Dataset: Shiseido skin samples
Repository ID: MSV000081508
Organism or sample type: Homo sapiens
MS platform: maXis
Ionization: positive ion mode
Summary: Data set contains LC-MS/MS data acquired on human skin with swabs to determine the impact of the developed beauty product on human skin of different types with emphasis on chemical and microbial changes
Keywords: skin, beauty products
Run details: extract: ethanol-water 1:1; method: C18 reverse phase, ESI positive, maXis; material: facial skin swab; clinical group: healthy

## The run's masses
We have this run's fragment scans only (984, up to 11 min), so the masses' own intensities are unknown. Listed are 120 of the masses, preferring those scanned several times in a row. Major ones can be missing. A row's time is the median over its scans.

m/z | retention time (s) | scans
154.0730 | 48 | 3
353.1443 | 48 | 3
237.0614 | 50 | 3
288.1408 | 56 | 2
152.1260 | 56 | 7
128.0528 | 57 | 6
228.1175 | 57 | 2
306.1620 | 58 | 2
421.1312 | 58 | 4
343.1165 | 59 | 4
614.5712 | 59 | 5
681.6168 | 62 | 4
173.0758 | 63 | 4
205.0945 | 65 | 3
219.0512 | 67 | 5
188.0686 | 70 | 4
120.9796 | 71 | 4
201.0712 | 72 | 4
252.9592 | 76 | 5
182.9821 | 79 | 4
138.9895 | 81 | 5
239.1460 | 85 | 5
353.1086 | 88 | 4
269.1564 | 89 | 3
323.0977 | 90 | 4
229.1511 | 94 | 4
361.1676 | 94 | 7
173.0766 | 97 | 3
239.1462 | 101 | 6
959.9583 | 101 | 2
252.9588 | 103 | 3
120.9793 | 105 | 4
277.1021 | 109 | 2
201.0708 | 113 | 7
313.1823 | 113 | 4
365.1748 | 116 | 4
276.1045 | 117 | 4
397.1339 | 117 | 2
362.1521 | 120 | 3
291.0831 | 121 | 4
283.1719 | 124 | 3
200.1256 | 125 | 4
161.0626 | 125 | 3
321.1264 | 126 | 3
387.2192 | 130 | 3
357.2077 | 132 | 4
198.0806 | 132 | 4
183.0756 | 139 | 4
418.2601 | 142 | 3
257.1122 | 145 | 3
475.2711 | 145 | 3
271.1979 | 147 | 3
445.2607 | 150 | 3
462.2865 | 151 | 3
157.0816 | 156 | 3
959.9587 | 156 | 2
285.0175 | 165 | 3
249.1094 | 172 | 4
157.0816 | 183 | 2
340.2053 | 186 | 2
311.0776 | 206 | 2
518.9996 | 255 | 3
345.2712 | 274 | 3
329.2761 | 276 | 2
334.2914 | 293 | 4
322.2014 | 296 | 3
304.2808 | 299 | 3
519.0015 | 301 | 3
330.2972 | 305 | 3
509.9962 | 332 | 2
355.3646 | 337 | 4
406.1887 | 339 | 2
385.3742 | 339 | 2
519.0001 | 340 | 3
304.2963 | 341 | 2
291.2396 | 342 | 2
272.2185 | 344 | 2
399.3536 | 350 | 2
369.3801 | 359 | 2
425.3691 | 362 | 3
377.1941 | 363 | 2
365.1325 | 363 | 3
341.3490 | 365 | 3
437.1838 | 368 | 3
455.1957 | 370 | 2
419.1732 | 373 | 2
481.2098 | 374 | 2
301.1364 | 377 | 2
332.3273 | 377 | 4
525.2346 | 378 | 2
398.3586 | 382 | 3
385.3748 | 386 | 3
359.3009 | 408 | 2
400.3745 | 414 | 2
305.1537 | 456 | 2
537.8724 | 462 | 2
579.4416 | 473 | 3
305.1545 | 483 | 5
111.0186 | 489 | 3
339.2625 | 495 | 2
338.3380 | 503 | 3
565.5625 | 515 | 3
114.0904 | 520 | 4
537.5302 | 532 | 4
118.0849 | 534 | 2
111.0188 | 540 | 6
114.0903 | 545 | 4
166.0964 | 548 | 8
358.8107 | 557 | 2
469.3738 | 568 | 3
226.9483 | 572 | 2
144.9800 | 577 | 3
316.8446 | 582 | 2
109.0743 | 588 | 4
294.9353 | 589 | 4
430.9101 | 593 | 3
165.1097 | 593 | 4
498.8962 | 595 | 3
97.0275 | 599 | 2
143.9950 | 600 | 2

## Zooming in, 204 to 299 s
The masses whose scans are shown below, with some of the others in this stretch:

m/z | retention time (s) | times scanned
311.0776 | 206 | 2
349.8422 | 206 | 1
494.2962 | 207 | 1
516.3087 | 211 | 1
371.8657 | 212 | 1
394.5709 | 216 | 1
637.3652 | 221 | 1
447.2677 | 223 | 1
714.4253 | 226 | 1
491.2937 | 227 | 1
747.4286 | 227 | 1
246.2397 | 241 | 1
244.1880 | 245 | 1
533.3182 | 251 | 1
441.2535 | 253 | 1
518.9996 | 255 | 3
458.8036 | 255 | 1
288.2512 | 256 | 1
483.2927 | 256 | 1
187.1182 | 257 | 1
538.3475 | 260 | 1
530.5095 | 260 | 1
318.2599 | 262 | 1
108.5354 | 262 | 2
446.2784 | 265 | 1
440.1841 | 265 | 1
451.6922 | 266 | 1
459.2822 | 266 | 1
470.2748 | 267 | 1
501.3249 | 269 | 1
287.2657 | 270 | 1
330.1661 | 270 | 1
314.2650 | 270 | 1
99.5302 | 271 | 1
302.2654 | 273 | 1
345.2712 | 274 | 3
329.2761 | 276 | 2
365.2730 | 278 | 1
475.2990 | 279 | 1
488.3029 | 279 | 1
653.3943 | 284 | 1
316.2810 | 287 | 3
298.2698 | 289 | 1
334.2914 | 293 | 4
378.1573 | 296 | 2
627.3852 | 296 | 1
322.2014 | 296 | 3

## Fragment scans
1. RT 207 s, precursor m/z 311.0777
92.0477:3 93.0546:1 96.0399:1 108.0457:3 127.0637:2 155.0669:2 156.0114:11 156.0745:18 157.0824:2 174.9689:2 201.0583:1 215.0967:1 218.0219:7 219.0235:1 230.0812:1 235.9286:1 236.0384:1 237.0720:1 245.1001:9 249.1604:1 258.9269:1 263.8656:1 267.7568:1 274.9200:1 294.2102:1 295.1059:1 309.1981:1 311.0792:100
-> Likely Sulfadimethoxine, COc1cc(NS(=O)(=O)c2ccc(N)cc2)nc(OC)n1 (C12H14N4O4S, [M+H]+).

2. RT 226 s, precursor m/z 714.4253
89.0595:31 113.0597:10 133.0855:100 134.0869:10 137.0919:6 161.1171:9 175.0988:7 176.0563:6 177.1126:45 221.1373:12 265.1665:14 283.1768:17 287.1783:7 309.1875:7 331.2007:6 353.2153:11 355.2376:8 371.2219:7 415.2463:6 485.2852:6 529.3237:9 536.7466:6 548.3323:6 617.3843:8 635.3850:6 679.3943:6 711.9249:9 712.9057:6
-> Fragments with one fitting formula: 89.0595 C4H9O2+. Tentative formulas, best first: C40H60NO10+, score 0.11. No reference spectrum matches.

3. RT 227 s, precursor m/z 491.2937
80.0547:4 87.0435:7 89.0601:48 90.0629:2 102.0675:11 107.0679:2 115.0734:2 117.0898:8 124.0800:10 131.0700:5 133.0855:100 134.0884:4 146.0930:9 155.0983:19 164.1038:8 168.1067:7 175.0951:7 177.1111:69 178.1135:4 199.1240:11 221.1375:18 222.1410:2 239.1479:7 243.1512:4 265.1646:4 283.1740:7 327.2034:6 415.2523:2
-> Fragments with one fitting formula: 89.0601 C4H9O2+, 87.0435 C4H7O2+. No confident formula. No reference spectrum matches.

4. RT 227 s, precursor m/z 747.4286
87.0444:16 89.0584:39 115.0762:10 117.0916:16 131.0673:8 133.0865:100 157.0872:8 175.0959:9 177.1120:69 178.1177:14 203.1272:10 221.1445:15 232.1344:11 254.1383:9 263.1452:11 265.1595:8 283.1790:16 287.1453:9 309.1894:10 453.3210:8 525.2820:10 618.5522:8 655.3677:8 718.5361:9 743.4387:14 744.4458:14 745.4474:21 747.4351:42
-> Fragments with one fitting formula: 89.0584 C4H9O2+, 87.0444 C4H7O2+. No confident formula. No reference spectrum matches.

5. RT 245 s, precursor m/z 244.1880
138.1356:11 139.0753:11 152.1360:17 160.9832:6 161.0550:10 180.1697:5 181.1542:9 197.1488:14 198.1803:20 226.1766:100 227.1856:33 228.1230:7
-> Tentative composition C13H26NO3+. A better scan would help confirm this.

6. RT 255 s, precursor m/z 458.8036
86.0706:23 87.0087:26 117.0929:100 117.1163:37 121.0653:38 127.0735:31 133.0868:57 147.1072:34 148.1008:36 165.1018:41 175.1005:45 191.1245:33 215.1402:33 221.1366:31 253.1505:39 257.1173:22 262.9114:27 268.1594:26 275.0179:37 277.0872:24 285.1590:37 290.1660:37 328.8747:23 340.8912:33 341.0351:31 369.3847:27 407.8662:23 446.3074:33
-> Fragments with one fitting formula: 117.0929 C6H13O2+, 87.0087 C3H3O3+. No confident formula. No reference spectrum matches.

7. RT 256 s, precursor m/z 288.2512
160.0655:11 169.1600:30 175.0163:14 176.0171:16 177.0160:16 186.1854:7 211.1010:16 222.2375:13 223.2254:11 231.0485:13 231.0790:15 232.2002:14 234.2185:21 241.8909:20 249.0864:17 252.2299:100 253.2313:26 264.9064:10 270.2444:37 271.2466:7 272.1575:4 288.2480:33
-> Tentative composition C16H34NO3+.

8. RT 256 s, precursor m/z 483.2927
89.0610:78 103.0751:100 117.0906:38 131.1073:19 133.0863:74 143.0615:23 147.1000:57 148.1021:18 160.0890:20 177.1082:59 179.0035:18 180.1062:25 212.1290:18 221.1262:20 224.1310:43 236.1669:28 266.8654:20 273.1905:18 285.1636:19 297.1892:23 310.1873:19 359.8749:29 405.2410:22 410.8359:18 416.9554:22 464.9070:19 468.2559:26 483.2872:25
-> Fragments with one fitting formula: 89.0610 C4H9O2+. No confident formula. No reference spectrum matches.

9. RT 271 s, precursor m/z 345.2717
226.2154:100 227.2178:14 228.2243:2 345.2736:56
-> [M+H]+ of C18H36N2O4; probably CCCCCCCCCCCC(=O)NCCN(CCO)CC(=O)O or a near isomer. Confidence 0.70. Likely class: Carboxylic acids and derivatives.
Annotated peaks:
- 345.2736 C18H37N2O4+ (precursor)
- 226.2154 C14H28NO+

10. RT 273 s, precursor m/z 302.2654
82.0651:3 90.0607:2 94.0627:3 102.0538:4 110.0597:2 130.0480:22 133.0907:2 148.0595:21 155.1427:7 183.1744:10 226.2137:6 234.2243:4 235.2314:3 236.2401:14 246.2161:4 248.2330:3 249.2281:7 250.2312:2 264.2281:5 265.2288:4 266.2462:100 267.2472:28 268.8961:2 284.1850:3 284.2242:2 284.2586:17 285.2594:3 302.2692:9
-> C17H36NO3+; most likely C17H35NO3 as [M+H]+. No structure assigned. Confidence 0.70.
Annotated peaks:
- 302.2692 C17H36NO3+ (precursor)
- 284.2586 C17H34NO2+ loss of H2O
- 266.2462 C17H32NO+ loss of 2 H2O
- 236.2401 C16H30N+
- 234.2243 C16H28N+
- 183.1744 C12H23O+
- 155.1427 C10H19O+
- 102.0538 C4H8NO2+

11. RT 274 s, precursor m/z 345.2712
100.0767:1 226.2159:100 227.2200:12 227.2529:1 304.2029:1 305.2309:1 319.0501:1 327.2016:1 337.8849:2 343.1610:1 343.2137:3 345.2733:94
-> Tentative formulas, best first: C18H37N2O4+, score 0.16. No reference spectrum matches.

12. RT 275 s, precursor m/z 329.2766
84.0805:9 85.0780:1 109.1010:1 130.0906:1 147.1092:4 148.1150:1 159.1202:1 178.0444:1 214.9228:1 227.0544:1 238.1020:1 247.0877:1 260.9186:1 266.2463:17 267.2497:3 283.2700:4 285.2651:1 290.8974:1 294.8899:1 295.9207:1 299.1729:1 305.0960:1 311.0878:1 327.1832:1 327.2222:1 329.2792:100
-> [M+H]+ of C18H36N2O3; a weak lead is Lauroyl Lysine, CCCCCCCCCCCC(=O)NCCCCC(N)C(=O)O or something close to it. Confidence 0.69. Likely class: Carboxylic acids and derivatives. A better scan would help confirm this.
Annotated peaks:
- 329.2792 C18H37N2O3+ (precursor)
- 266.2463 C17H32NO+ loss of CH5NO2
- 109.1010 C8H13+
- 85.0780 C4H9N2+
- 84.0805 C5H10N+
Possible structures for C18H36N2O3 [M+H]+ (probability):
- Lauroyl Lysine, CCCCCCCCCCCC(=O)NCCCCC(N)C(=O)O, p=48%
- other, p=52%

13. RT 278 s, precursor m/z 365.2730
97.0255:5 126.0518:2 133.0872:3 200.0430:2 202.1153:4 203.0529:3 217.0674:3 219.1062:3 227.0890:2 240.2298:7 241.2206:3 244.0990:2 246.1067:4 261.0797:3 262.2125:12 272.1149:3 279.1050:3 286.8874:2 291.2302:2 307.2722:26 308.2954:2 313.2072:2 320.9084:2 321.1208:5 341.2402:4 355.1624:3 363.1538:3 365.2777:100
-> Lauramidopropyl betaine, CCCCCCCCCCCC(=O)NCCC[N+](C)(C)CC(=O)[O-] or a close isomer (C19H38N2O3, [M+Na]+). A better scan would help confirm this. Confidence 0.92.
Annotated peaks:
- 365.2777 C19H38N2NaO3+ (precursor)
- 262.2125 C15H29NNaO+
- 240.2298 C15H30NO+
- 126.0518 C4H9NNaO2+
- 97.0255 C3H6NaO2+

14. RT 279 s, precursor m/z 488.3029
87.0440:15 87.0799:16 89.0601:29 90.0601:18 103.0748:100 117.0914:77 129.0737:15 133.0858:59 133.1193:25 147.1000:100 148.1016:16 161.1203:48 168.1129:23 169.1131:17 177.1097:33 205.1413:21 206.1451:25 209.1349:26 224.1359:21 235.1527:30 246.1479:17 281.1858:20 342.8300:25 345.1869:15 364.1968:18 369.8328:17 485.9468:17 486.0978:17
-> Tentative composition C21H46NO11+. The call may need more than this one scan. Confidence 0.63.
Annotated peaks:
- 246.1479 C15H20NO2+
- 235.1527 C11H23O5+
- 209.1349 C16H17+
- 205.1413 C10H21O4+
- 147.1000 C7H15O3+
- 133.0858 C6H13O3+
- 117.0914 C6H13O2+
- 103.0748 C5H11O2+
- 89.0601 C4H9O2+
- 87.0799 C5H11O+
- 87.0440 C4H7O2+

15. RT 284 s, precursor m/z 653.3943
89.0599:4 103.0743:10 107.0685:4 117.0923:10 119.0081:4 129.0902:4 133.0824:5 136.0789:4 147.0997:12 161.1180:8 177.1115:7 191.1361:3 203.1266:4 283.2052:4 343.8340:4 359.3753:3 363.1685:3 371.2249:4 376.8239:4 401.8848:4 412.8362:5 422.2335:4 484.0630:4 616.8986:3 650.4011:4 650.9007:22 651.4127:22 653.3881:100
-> Fragments with one fitting formula: 107.0685 C4H11O3+, 89.0599 C4H9O2+. No confident formula. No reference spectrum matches.

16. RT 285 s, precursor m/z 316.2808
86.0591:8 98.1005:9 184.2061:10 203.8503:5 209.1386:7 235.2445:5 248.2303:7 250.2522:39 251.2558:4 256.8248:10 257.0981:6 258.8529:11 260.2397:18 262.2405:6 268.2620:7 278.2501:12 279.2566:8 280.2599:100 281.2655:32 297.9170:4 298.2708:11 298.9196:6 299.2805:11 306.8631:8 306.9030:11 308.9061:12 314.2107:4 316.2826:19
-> Composition C18H38NO3+; not identified further. A better scan would help confirm this.

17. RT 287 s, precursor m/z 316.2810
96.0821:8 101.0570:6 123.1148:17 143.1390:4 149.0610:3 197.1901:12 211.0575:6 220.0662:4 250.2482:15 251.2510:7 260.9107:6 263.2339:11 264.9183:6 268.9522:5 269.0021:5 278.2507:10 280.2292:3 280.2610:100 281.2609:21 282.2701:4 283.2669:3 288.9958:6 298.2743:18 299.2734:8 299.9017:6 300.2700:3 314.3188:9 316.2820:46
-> Tentative composition C18H38NO3+. A better scan would help confirm this. Confidence 0.89.
Annotated peaks:
- 316.2820 C18H38NO3+ (precursor)
- 298.2743 C18H36NO2+ loss of H2O
- 280.2610 C18H34NO+ loss of 2 H2O
- 197.1901 C13H25O+
- 96.0821 C6H10N+
Possible structures for C18H37NO3 [M+H]+ (probability):
- Prosopine, CC(O)CCCCCCCCCCC1CCC(O)C(CO)N1, p=24%
- other, p=76%

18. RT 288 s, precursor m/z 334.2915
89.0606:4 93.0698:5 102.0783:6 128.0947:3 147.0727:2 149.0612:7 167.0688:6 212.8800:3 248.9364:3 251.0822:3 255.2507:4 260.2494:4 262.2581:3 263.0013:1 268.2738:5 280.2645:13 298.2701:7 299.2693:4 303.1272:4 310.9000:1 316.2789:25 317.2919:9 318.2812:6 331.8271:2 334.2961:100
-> Tentative composition C18H40NO4+. A better scan would help confirm this.

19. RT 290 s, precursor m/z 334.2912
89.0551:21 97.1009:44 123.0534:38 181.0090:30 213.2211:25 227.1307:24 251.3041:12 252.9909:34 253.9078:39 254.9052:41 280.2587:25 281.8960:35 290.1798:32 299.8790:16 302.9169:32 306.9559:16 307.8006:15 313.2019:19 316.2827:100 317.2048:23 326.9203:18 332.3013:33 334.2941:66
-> Tentative composition C18H40NO4+. A better scan would help confirm this. Much of the strong signal is not assigned to this ion.

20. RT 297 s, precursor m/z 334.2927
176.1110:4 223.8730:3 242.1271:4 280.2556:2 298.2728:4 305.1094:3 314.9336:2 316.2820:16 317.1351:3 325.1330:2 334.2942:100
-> Tentative composition C18H40NO4+. A better scan would help confirm this.

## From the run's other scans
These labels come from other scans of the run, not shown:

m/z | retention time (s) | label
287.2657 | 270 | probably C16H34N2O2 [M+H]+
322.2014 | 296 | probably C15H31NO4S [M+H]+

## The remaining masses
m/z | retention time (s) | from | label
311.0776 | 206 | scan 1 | likely Sulfadimethoxine, C12H14N4O4S [M+H]+, often an added standard
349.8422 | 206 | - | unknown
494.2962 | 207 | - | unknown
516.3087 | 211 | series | likely an ethoxylated polymer, one of a series with steps of C2H4O
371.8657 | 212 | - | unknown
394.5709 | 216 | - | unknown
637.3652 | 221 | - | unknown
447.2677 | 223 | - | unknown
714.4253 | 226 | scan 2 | unknown
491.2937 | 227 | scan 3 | unknown
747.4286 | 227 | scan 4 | unknown
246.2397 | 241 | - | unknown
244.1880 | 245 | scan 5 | tentatively C13H26NO3+
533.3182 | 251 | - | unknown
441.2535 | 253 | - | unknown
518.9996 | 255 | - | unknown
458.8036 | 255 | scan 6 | unknown
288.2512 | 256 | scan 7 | tentatively C16H34NO3+
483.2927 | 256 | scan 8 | unknown
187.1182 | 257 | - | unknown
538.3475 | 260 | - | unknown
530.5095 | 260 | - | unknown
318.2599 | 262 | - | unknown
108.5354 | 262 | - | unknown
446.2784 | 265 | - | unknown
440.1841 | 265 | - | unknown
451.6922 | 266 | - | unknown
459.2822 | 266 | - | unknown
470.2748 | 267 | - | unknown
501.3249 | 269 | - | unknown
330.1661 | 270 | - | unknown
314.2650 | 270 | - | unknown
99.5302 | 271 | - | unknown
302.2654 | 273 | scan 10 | probably C17H35NO3 [M+H]+
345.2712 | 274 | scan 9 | likely CCCCCCCCCCCC(=O)NCCN(CCO)CC(=O)O or an isomer, C18H36N2O4 [M+H]+, usually a lab contaminant
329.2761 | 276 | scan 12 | tentatively Lauroyl Lysine or an isomer, C18H36N2O3 [M+H]+
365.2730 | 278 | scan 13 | likely Lauramidopropyl betaine or an isomer, C19H38N2O3 [M+Na]+, usually a lab contaminant
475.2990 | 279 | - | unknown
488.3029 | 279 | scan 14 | tentatively C21H46NO11+
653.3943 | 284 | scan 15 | unknown
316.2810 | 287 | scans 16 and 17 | probably C18H38NO3+
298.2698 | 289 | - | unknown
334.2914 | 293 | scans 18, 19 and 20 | tentatively C18H40NO4+
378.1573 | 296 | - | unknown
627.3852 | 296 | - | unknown